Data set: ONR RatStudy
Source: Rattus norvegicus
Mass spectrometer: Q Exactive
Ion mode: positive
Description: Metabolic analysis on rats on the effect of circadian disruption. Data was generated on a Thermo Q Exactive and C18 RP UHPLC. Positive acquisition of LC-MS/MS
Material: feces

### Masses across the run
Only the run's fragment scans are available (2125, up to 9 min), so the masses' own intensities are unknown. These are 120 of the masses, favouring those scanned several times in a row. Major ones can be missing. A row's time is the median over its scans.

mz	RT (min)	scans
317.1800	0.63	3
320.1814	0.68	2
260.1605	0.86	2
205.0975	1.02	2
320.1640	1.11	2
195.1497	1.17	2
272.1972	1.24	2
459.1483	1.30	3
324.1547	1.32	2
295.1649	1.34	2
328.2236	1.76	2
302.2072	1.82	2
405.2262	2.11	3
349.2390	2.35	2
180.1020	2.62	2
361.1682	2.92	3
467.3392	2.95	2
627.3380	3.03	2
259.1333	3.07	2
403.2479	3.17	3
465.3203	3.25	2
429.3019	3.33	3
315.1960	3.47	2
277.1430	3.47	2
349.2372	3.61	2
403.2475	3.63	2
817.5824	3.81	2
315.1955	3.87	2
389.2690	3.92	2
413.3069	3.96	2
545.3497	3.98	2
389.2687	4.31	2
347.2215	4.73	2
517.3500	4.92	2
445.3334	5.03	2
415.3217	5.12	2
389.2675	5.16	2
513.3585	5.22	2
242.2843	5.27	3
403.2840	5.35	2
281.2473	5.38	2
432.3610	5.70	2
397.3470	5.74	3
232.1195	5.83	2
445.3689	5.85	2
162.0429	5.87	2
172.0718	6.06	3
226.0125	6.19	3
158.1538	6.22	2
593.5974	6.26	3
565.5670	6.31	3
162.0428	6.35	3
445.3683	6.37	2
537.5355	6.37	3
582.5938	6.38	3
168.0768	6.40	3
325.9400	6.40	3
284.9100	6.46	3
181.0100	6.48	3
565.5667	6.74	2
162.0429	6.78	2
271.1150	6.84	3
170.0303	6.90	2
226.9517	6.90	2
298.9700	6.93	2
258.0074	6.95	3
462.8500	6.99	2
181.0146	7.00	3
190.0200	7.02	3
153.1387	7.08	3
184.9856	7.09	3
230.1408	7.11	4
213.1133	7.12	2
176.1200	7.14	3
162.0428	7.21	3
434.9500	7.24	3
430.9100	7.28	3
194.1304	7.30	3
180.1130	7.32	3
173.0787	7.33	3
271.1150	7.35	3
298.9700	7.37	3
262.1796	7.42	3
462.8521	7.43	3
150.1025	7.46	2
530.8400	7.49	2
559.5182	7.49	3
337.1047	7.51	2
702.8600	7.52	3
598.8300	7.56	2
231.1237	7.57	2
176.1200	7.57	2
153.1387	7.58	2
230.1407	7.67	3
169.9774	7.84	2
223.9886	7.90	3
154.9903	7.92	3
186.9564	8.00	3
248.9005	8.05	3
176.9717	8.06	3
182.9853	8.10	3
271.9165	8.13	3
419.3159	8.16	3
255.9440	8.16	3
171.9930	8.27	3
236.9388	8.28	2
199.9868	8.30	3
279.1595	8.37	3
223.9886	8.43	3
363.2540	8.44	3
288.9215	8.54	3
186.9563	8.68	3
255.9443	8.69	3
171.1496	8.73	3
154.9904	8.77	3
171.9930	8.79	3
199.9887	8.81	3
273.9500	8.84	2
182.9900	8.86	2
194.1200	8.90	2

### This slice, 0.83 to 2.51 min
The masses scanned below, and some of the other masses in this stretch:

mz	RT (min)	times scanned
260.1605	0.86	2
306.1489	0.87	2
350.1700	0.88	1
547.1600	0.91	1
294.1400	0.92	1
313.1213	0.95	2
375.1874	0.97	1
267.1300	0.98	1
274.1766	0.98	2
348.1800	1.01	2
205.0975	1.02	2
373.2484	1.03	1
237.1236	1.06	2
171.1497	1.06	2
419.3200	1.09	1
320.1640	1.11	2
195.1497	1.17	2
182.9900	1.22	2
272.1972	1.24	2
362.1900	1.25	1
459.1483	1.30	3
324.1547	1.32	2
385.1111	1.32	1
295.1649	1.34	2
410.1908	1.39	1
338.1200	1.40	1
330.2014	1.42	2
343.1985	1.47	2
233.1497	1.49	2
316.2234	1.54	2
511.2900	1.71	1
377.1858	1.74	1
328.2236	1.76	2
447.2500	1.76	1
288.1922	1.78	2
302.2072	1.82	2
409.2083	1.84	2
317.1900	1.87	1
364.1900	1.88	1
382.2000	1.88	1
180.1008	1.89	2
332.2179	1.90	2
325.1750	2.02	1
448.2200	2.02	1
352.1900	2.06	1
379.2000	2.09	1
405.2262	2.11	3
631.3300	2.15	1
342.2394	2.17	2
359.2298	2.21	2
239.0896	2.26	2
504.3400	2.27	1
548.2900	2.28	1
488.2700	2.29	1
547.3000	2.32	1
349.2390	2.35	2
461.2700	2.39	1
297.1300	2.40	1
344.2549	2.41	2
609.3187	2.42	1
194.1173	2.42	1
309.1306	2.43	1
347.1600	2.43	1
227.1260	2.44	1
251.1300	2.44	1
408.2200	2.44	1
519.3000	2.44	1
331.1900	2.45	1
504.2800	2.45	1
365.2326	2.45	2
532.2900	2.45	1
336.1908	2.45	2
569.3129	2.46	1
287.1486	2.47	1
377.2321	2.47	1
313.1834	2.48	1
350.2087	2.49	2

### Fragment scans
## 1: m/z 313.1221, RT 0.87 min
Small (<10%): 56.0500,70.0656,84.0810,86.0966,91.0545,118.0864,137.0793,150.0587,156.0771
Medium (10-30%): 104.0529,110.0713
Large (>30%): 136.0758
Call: Likely Methionyl-tyrosine, CSCCC(N)C(=O)NC(Cc1ccc(O)cc1)C(=O)O or a close isomer (C14H20N2O4S, [M+H]+). Confidence 0.71. Class: Carboxylic acids and derivatives.
Peak assignments:
56.0500 C3H6N+
70.0656 C4H8N+
84.0810 C5H10N+
86.0966 C5H12N+
91.0545 C7H7+
104.0529 C4H10NS+
118.0864 C5H12NO2+
136.0758 C8H10NO+
150.0587 C5H12NO2S+

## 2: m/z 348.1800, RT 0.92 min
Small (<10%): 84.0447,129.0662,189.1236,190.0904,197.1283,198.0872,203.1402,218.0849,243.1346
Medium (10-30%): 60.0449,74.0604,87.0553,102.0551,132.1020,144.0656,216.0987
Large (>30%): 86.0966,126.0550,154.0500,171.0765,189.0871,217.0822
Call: By mass alone: 171.0765 C7H11N2O3+, 144.0656 C6H10NO3+, 102.0551 C4H8NO2+, 87.0553 C3H7N2O+, 86.0966 C5H12N+, 84.0447 C4H6NO+, 74.0604 C3H8NO+, 60.0449 C2H6NO+. Commonly read as 86.0966 (leucine or isoleucine immonium), though other structures fit.

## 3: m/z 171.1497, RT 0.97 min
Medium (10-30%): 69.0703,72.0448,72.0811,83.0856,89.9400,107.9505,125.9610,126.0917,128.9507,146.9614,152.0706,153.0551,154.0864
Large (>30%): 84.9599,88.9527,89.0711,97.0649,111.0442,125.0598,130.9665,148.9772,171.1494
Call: Ion formula probably C9H19N2O+. A better scan would help confirm this. Some main peaks are unassigned, so the spectrum may be mixed.

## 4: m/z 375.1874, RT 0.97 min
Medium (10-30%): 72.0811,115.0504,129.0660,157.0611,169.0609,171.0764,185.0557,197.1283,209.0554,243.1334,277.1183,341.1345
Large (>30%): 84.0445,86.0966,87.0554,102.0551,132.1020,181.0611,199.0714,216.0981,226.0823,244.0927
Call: [M+H]+ of C15H26N4O7; a weak lead is Asn-Glu-Ile, CCC(C)C(NC(=O)C(CCC(=O)O)NC(=O)C(N)CC(N)=O)C(=O)O or something close to it. Confidence 0.52.
Peak assignments:
72.0811 C4H10N+
84.0445 C4H6NO+
86.0966 C5H12N+
87.0554 C3H7N2O+
102.0551 C4H8NO2+
115.0504 C4H7N2O2+
129.0660 C5H9N2O2+
132.1020 C6H14NO2+
157.0611 C6H9N2O3+
169.0609 C7H9N2O3+
171.0764 C7H11N2O3+
181.0611 C8H9N2O3+
185.0557 C7H9N2O4+
197.1283 C10H17N2O2+
199.0714 C8H11N2O4+
216.0981 C8H14N3O4+
226.0823 C9H12N3O4+
243.1334 C11H19N2O4+
244.0927 C9H14N3O5+
277.1183 C14H17N2O4+
Chance of each structure for C15H26N4O7 [M+H]+:
0.34 Asn-Glu-Ile, CCC(C)C(NC(=O)C(CCC(=O)O)NC(=O)C(N)CC(N)=O)C(=O)O
0.03 Asn-Glu-Leu, CC(C)CC(NC(=O)C(CCC(=O)O)NC(=O)C(N)CC(N)=O)C(=O)O
0.63 something else

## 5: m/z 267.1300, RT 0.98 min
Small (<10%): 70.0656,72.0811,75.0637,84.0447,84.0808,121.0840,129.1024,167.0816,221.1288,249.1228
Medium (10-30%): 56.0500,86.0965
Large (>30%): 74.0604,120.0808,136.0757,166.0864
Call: By mass alone: 86.0965 C5H12N+, 84.0808 C5H10N+, 74.0604 C3H8NO+, 72.0811 C4H10N+, 70.0656 C4H8N+, 56.0500 C3H6N+.

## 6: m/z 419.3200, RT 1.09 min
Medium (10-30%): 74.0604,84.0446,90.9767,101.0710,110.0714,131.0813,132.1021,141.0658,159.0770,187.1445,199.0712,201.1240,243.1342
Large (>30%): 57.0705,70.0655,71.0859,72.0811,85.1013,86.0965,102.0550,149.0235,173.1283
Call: By mass alone: 141.0658 C6H9N2O2+, 131.0813 C5H11N2O2+, 102.0550 C4H8NO2+, 101.0710 C4H9N2O+, 86.0965 C5H12N+, 85.1013 C6H13+, 84.0446 C4H6NO+, 74.0604 C3H8NO+, 72.0811 C4H10N+, 71.0859 C5H11+, 70.0655 C4H8N+, 57.0705 C4H9+. Commonly read as 86.0965 (leucine or isoleucine immonium), 70.0655 (proline immonium), though other structures fit.

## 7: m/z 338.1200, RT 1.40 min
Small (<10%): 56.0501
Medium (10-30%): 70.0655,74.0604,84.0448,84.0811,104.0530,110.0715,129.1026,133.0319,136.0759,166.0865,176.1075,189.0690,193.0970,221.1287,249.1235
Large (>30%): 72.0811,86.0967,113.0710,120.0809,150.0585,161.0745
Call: Ion formula probably C12H24N3O4S2+. Confidence 0.58.
Peak assignments:
56.0501 C3H6N+
70.0655 C4H8N+
72.0811 C4H10N+
74.0604 C3H8NO+
84.0448 C4H6NO+
84.0811 C5H10N+
86.0967 C5H12N+
104.0530 C4H10NS+
110.0715 C5H8N3+
113.0710 C5H9N2O+
120.0809 C8H10N+
129.1026 C6H13N2O+
133.0319 C5H9O2S+
136.0759 C8H10NO+
150.0585 C5H12NO2S+
161.0745 C6H13N2OS+
166.0865 C9H12NO2+
176.1075 C11H14NO+
189.0690 C7H13N2O2S+
193.0970 C10H13N2O2+
221.1287 C12H17N2O2+
Chance of each structure for C12H23N3O4S2 [M+H]+:
0.39 Gly-Met-Met, CSCCC(NC(=O)C(CCSC)NC(=O)CN)C(=O)O
0.08 Met-Gly-Met, CSCCC(N)C(=O)NCC(=O)NC(CCSC)C(=O)O
0.53 something else

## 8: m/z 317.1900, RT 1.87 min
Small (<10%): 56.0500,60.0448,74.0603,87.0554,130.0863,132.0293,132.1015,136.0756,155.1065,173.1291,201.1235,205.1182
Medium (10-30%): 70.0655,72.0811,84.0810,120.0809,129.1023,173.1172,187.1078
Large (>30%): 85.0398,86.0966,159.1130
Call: By mass alone: 87.0554 C3H7N2O+, 86.0966 C5H12N+, 85.0398 C3H5N2O+, 84.0810 C5H10N+, 74.0603 C3H8NO+, 72.0811 C4H10N+, 70.0655 C4H8N+, 60.0448 C2H6NO+, 56.0500 C3H6N+. Commonly read as 86.0966 (leucine or isoleucine immonium), 84.0810 (lysine or pipecolate immonium), 70.0655 (proline immonium), though other structures fit. Tentative formulas, best first: C15H29N2O3S+, score 0.09.

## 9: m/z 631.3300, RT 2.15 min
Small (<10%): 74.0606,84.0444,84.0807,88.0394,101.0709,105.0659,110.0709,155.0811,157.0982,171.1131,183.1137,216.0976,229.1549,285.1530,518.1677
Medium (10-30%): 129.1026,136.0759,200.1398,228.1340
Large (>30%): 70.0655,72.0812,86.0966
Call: By mass alone: 129.1026 C6H13N2O+, 110.0709 C5H8N3+, 101.0709 C4H9N2O+, 86.0966 C5H12N+, 84.0807 C5H10N+, 84.0444 C4H6NO+, 74.0606 C3H8NO+, 72.0812 C4H10N+, 70.0655 C4H8N+. Commonly read as 86.0966 (leucine or isoleucine immonium), 70.0655 (proline immonium), though other structures fit.

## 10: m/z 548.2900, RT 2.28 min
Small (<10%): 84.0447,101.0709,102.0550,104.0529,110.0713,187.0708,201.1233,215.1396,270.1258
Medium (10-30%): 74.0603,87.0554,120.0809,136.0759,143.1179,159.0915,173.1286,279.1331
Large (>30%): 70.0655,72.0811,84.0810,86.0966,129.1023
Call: By mass alone: 159.0915 C10H11N2+, 120.0809 C8H10N+, 102.0550 C4H8NO2+, 101.0709 C4H9N2O+, 87.0554 C3H7N2O+, 86.0966 C5H12N+, 84.0810 C5H10N+, 84.0447 C4H6NO+, 74.0603 C3H8NO+, 72.0811 C4H10N+, 70.0655 C4H8N+. Commonly read as 120.0809 (phenylalanine immonium), 86.0966 (leucine or isoleucine immonium), 84.0810 (lysine or pipecolate immonium), though other structures fit.

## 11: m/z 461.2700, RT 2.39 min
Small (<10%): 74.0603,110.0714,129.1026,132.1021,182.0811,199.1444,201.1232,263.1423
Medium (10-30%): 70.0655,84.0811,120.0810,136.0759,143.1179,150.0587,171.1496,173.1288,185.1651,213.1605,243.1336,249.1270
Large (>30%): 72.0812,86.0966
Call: By mass alone: 129.1026 C6H13N2O+, 120.0810 C8H10N+, 86.0966 C5H12N+, 84.0811 C5H10N+, 74.0603 C3H8NO+, 72.0812 C4H10N+, 70.0655 C4H8N+. Commonly read as 86.0966 (leucine or isoleucine immonium), 70.0655 (proline immonium), though other structures fit.

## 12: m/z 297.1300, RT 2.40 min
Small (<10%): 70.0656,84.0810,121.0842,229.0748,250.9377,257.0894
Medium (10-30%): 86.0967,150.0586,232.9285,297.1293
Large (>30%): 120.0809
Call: By mass alone: 86.0967 C5H12N+, 84.0810 C5H10N+, 70.0656 C4H8N+.

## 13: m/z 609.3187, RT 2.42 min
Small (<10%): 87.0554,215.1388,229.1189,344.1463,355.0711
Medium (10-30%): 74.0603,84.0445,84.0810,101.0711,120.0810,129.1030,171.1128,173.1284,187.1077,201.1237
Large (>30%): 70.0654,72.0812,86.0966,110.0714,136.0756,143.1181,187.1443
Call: By mass alone: 129.1030 C6H13N2O+, 120.0810 C8H10N+, 101.0711 C4H9N2O+, 87.0554 C3H7N2O+, 86.0966 C5H12N+, 84.0810 C5H10N+, 84.0445 C4H6NO+, 74.0603 C3H8NO+, 72.0812 C4H10N+, 70.0654 C4H8N+. Commonly read as 120.0810 (phenylalanine immonium), 86.0966 (leucine or isoleucine immonium), 84.0810 (lysine or pipecolate immonium), though other structures fit.

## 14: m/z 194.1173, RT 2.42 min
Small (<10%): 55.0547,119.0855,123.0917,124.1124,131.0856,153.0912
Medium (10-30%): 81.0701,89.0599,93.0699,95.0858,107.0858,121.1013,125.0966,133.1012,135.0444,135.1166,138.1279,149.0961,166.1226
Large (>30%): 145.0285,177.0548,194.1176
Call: The ion is C11H16NO2+. A better scan would help confirm this. Confidence 0.93.
Peak assignments:
55.0547 C4H7+
81.0701 C6H9+
93.0699 C7H9+
95.0858 C7H11+ (loss of C4H5NO2)
107.0858 C8H11+ (loss of C3H5NO2)
119.0855 C9H11+ (loss of C2H5NO2)
121.1013 C9H13+ (loss of C2H3NO2)
124.1124 C8H14N+ (loss of C3H2O2)
125.0966 C8H13O+ (loss of C3H3NO)
131.0856 C10H11+ (loss of CH5NO2)
133.1012 C10H13+ (loss of CH3NO2)
135.0444 C8H7O2+ (loss of C3H9N)
135.1166 C10H15+ (loss of CHNO2)
138.1279 C9H16N+ (loss of C2O2)
149.0961 C10H13O+ (loss of CH3NO)
153.0912 C9H13O2+ (loss of C2H3N)
166.1226 C10H16NO+ (loss of CO)
194.1176 C11H16NO2+ (precursor)

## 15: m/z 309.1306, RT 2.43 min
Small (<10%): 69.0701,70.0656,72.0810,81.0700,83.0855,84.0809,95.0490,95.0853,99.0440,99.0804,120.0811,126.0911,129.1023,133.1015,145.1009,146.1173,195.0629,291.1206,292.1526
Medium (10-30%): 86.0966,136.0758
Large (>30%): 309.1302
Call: Losses from the precursor: H2O to 291.1206. By mass alone: 145.1009 C11H13+, 133.1015 C10H13+, 120.0811 C8H10N+, 95.0853 C7H11+, 86.0966 C5H12N+, 84.0809 C5H10N+, 83.0855 C6H11+, 81.0700 C6H9+, 72.0810 C4H10N+, 70.0656 C4H8N+, 69.0701 C5H9+. Commonly read as 120.0811 (phenylalanine immonium), 86.0966 (leucine or isoleucine immonium), 84.0809 (lysine or pipecolate immonium), though other structures fit. Tentative formulas, best first: C11H21N2O8+, score 0.08.

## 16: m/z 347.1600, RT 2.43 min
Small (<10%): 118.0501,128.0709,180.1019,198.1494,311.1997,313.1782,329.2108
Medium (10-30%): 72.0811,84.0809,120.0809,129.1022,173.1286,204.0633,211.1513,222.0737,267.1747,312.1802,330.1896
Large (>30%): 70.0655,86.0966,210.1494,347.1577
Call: By mass alone: 120.0809 C8H10N+, 118.0501 C4H8NO3+, 86.0966 C5H12N+, 84.0809 C5H10N+, 72.0811 C4H10N+, 70.0655 C4H8N+. Commonly read as 120.0809 (phenylalanine immonium), 86.0966 (leucine or isoleucine immonium), 84.0809 (lysine or pipecolate immonium), though other structures fit. Tentative formulas, best first: C18H23N2O5+, score 0.18.

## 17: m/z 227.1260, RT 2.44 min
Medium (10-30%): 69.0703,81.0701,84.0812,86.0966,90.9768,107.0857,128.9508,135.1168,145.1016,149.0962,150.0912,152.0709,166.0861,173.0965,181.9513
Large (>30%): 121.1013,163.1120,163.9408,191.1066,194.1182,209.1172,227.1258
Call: By mass alone: 135.1168 C10H15+, 121.1013 C9H13+, 107.0857 C8H11+, 86.0966 C5H12N+, 84.0812 C5H10N+, 69.0703 C5H9+. Commonly read as 86.0966 (leucine or isoleucine immonium), 84.0812 (lysine or pipecolate immonium), though other structures fit.

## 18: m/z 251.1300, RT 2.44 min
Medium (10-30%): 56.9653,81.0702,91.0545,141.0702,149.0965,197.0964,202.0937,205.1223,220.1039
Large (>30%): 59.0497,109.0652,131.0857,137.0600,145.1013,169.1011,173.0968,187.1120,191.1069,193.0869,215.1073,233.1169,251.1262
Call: By mass alone: 149.0965 C10H13O+, 145.1013 C11H13+, 131.0857 C10H11+, 109.0652 C7H9O+, 91.0545 C7H7+, 81.0702 C6H9+, 59.0497 C3H7O+. Commonly read as 91.0545 (benzyl or tropylium), though other structures fit.

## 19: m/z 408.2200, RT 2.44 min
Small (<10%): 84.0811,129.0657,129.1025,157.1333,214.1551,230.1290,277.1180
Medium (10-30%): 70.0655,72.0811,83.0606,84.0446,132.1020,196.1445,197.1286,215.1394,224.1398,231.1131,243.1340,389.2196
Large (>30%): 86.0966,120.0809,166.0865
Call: By mass alone: 129.0657 C5H9N2O2+, 120.0809 C8H10N+, 86.0966 C5H12N+, 84.0811 C5H10N+, 84.0446 C4H6NO+, 83.0606 C4H7N2+, 72.0811 C4H10N+, 70.0655 C4H8N+. Commonly read as 120.0809 (phenylalanine immonium), 86.0966 (leucine or isoleucine immonium), 70.0655 (proline immonium), though other structures fit.

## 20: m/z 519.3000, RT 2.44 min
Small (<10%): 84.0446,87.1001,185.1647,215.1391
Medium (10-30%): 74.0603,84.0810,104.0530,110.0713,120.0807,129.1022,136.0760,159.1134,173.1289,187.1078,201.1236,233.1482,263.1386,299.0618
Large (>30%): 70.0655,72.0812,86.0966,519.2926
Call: By mass alone: 120.0807 C8H10N+, 86.0966 C5H12N+, 84.0810 C5H10N+, 84.0446 C4H6NO+, 74.0603 C3H8NO+, 72.0812 C4H10N+, 70.0655 C4H8N+. Commonly read as 120.0807 (phenylalanine immonium), 86.0966 (leucine or isoleucine immonium), 84.0810 (lysine or pipecolate immonium), though other structures fit.

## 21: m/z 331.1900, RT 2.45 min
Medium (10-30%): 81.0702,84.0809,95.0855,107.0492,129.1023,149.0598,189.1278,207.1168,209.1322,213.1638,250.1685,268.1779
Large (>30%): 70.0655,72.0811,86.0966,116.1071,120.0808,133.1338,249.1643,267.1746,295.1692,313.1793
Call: Losses from the precursor: H2O to 313.1793, 2 H2O to 295.1692, CH2O2 + H2O to 267.1746. By mass alone: 133.1338 C6H17N2O+, 120.0808 C8H10N+, 95.0855 C7H11+, 86.0966 C5H12N+, 84.0809 C5H10N+, 81.0702 C6H9+, 72.0811 C4H10N+, 70.0655 C4H8N+. Commonly read as 120.0808 (phenylalanine immonium), 86.0966 (leucine or isoleucine immonium), 84.0809 (lysine or pipecolate immonium), though other structures fit.

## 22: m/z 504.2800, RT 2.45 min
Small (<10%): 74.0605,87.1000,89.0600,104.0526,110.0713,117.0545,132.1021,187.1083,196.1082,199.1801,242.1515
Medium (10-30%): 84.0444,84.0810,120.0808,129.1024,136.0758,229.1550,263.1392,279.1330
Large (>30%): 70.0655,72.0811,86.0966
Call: Ion formula probably C25H38N5O6+. Confidence 0.69.
Peak assignments:
70.0655 C4H8N+
72.0811 C4H10N+
74.0605 C3H8NO+
84.0444 C4H6NO+
84.0810 C5H10N+
86.0966 C5H12N+
110.0713 C5H8N3+
117.0545 C5H9O3+
120.0808 C8H10N+
129.1024 C6H13N2O+
132.1021 C6H14NO2+
136.0758 C8H10NO+
187.1083 C8H15N2O3+
196.1082 C9H14N3O2+
199.1801 C11H23N2O+
229.1550 C11H21N2O3+
263.1392 C14H19N2O3+

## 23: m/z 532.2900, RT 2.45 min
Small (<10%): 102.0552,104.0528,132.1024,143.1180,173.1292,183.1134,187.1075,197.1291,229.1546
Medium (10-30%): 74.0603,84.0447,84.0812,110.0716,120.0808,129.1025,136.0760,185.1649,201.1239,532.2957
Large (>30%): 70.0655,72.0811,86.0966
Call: By mass alone: 120.0808 C8H10N+, 102.0552 C4H8NO2+, 86.0966 C5H12N+, 84.0812 C5H10N+, 84.0447 C4H6NO+, 74.0603 C3H8NO+, 72.0811 C4H10N+, 70.0655 C4H8N+. Commonly read as 120.0808 (phenylalanine immonium), 86.0966 (leucine or isoleucine immonium), 84.0812 (lysine or pipecolate immonium), though other structures fit.

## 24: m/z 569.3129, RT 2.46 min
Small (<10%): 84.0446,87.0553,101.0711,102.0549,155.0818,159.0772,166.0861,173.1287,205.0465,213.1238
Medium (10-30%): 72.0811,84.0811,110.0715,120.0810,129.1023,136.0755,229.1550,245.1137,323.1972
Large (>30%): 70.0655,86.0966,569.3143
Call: By mass alone: 120.0810 C8H10N+, 102.0549 C4H8NO2+, 101.0711 C4H9N2O+, 87.0553 C3H7N2O+, 86.0966 C5H12N+, 84.0811 C5H10N+, 84.0446 C4H6NO+, 72.0811 C4H10N+, 70.0655 C4H8N+. Commonly read as 120.0810 (phenylalanine immonium), 86.0966 (leucine or isoleucine immonium), 84.0811 (lysine or pipecolate immonium), though other structures fit.

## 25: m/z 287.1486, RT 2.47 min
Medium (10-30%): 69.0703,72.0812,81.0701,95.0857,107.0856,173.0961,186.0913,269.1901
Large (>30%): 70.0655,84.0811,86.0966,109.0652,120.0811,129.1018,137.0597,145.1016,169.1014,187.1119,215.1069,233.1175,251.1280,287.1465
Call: Losses from the precursor: 2 H2O to 251.1280, 3 H2O to 233.1175, C6H12O6 to 107.0856. By mass alone: 169.1014 C13H13+, 145.1016 C11H13+, 120.0811 C8H10N+, 109.0652 C7H9O+, 107.0856 C8H11+, 95.0857 C7H11+, 86.0966 C5H12N+, 84.0811 C5H10N+, 81.0701 C6H9+, 72.0812 C4H10N+, 70.0655 C4H8N+, 69.0703 C5H9+. Commonly read as 120.0811 (phenylalanine immonium), 86.0966 (leucine or isoleucine immonium), 84.0811 (lysine or pipecolate immonium), though other structures fit.

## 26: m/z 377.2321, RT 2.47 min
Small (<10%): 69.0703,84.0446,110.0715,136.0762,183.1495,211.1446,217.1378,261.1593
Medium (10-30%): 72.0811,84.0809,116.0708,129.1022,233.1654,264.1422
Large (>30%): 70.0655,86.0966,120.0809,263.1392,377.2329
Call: By mass alone: 136.0762 C8H10NO+, 120.0809 C8H10N+, 116.0708 C5H10NO2+, 86.0966 C5H12N+, 84.0809 C5H10N+, 84.0446 C4H6NO+, 72.0811 C4H10N+, 70.0655 C4H8N+, 69.0703 C5H9+. Commonly read as 120.0809 (phenylalanine immonium), 86.0966 (leucine or isoleucine immonium), 70.0655 (proline immonium), though other structures fit.

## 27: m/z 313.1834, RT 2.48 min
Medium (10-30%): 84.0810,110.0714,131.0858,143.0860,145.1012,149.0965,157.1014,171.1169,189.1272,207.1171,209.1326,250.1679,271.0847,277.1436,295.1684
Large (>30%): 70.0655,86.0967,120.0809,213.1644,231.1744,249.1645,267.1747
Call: By mass alone: 149.0965 C10H13O+, 86.0967 C5H12N+, 84.0810 C5H10N+, 70.0655 C4H8N+. Commonly read as 86.0967 (leucine or isoleucine immonium), 84.0810 (lysine or pipecolate immonium), 70.0655 (proline immonium), though other structures fit.

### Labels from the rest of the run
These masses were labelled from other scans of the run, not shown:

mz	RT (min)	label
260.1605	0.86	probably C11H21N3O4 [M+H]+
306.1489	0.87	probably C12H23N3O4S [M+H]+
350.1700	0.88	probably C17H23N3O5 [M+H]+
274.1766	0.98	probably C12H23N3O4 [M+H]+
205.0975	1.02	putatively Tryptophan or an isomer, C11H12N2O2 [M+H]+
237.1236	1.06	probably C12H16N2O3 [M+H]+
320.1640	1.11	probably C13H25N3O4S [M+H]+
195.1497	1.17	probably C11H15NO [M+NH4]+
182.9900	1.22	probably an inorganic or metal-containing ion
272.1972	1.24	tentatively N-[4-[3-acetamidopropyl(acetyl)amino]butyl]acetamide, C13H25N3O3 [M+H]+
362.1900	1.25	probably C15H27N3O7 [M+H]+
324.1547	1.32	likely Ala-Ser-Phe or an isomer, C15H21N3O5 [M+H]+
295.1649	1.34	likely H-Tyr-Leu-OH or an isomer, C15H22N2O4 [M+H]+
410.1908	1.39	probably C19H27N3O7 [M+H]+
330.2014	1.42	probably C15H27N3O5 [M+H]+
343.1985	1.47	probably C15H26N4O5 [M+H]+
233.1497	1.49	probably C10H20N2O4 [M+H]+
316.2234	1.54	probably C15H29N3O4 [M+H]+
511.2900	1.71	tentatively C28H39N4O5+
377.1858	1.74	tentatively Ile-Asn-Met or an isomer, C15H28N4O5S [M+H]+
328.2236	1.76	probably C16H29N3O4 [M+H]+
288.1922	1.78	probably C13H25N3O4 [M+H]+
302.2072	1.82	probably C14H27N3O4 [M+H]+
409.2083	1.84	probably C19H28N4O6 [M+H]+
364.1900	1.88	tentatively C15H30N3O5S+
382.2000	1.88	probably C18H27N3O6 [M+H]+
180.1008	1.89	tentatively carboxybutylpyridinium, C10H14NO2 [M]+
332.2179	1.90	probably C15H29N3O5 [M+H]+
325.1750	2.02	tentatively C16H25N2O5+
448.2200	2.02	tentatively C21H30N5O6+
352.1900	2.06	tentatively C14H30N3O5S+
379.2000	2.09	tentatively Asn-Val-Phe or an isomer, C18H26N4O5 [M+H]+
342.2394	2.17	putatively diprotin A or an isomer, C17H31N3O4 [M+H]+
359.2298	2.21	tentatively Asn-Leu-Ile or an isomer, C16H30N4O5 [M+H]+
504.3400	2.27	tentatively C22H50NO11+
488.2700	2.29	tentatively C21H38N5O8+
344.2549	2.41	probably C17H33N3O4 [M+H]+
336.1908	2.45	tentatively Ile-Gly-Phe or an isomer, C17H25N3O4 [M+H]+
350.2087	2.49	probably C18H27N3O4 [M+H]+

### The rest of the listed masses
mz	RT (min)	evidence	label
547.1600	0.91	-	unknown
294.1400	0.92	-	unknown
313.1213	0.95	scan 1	likely Methionyl-tyrosine or an isomer, C14H20N2O4S [M+H]+
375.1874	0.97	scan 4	tentatively Asn-Glu-Ile or an isomer, C15H26N4O7 [M+H]+
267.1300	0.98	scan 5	unknown
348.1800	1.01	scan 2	unknown
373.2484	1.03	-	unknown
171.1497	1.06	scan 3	tentatively C9H19N2O+ (the spectrum may be mixed)
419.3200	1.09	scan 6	unknown
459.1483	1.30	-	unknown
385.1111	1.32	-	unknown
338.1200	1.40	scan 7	tentatively C12H24N3O4S2+
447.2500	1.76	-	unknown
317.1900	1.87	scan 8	unknown
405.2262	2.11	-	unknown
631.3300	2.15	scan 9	unknown
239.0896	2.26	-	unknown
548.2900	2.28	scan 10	unknown
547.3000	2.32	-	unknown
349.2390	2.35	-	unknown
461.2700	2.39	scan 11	unknown
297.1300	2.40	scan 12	unknown
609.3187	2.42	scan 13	unknown
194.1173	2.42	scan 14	probably C11H16NO2+
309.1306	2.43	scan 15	unknown
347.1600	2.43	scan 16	unknown
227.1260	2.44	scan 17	unknown
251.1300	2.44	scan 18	unknown
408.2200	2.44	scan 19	unknown
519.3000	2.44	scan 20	unknown
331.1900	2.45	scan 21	unknown
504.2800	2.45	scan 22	tentatively C25H38N5O6+
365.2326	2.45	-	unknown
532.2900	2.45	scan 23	unknown
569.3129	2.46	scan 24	unknown
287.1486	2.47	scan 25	unknown
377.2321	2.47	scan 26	unknown
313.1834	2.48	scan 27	unknown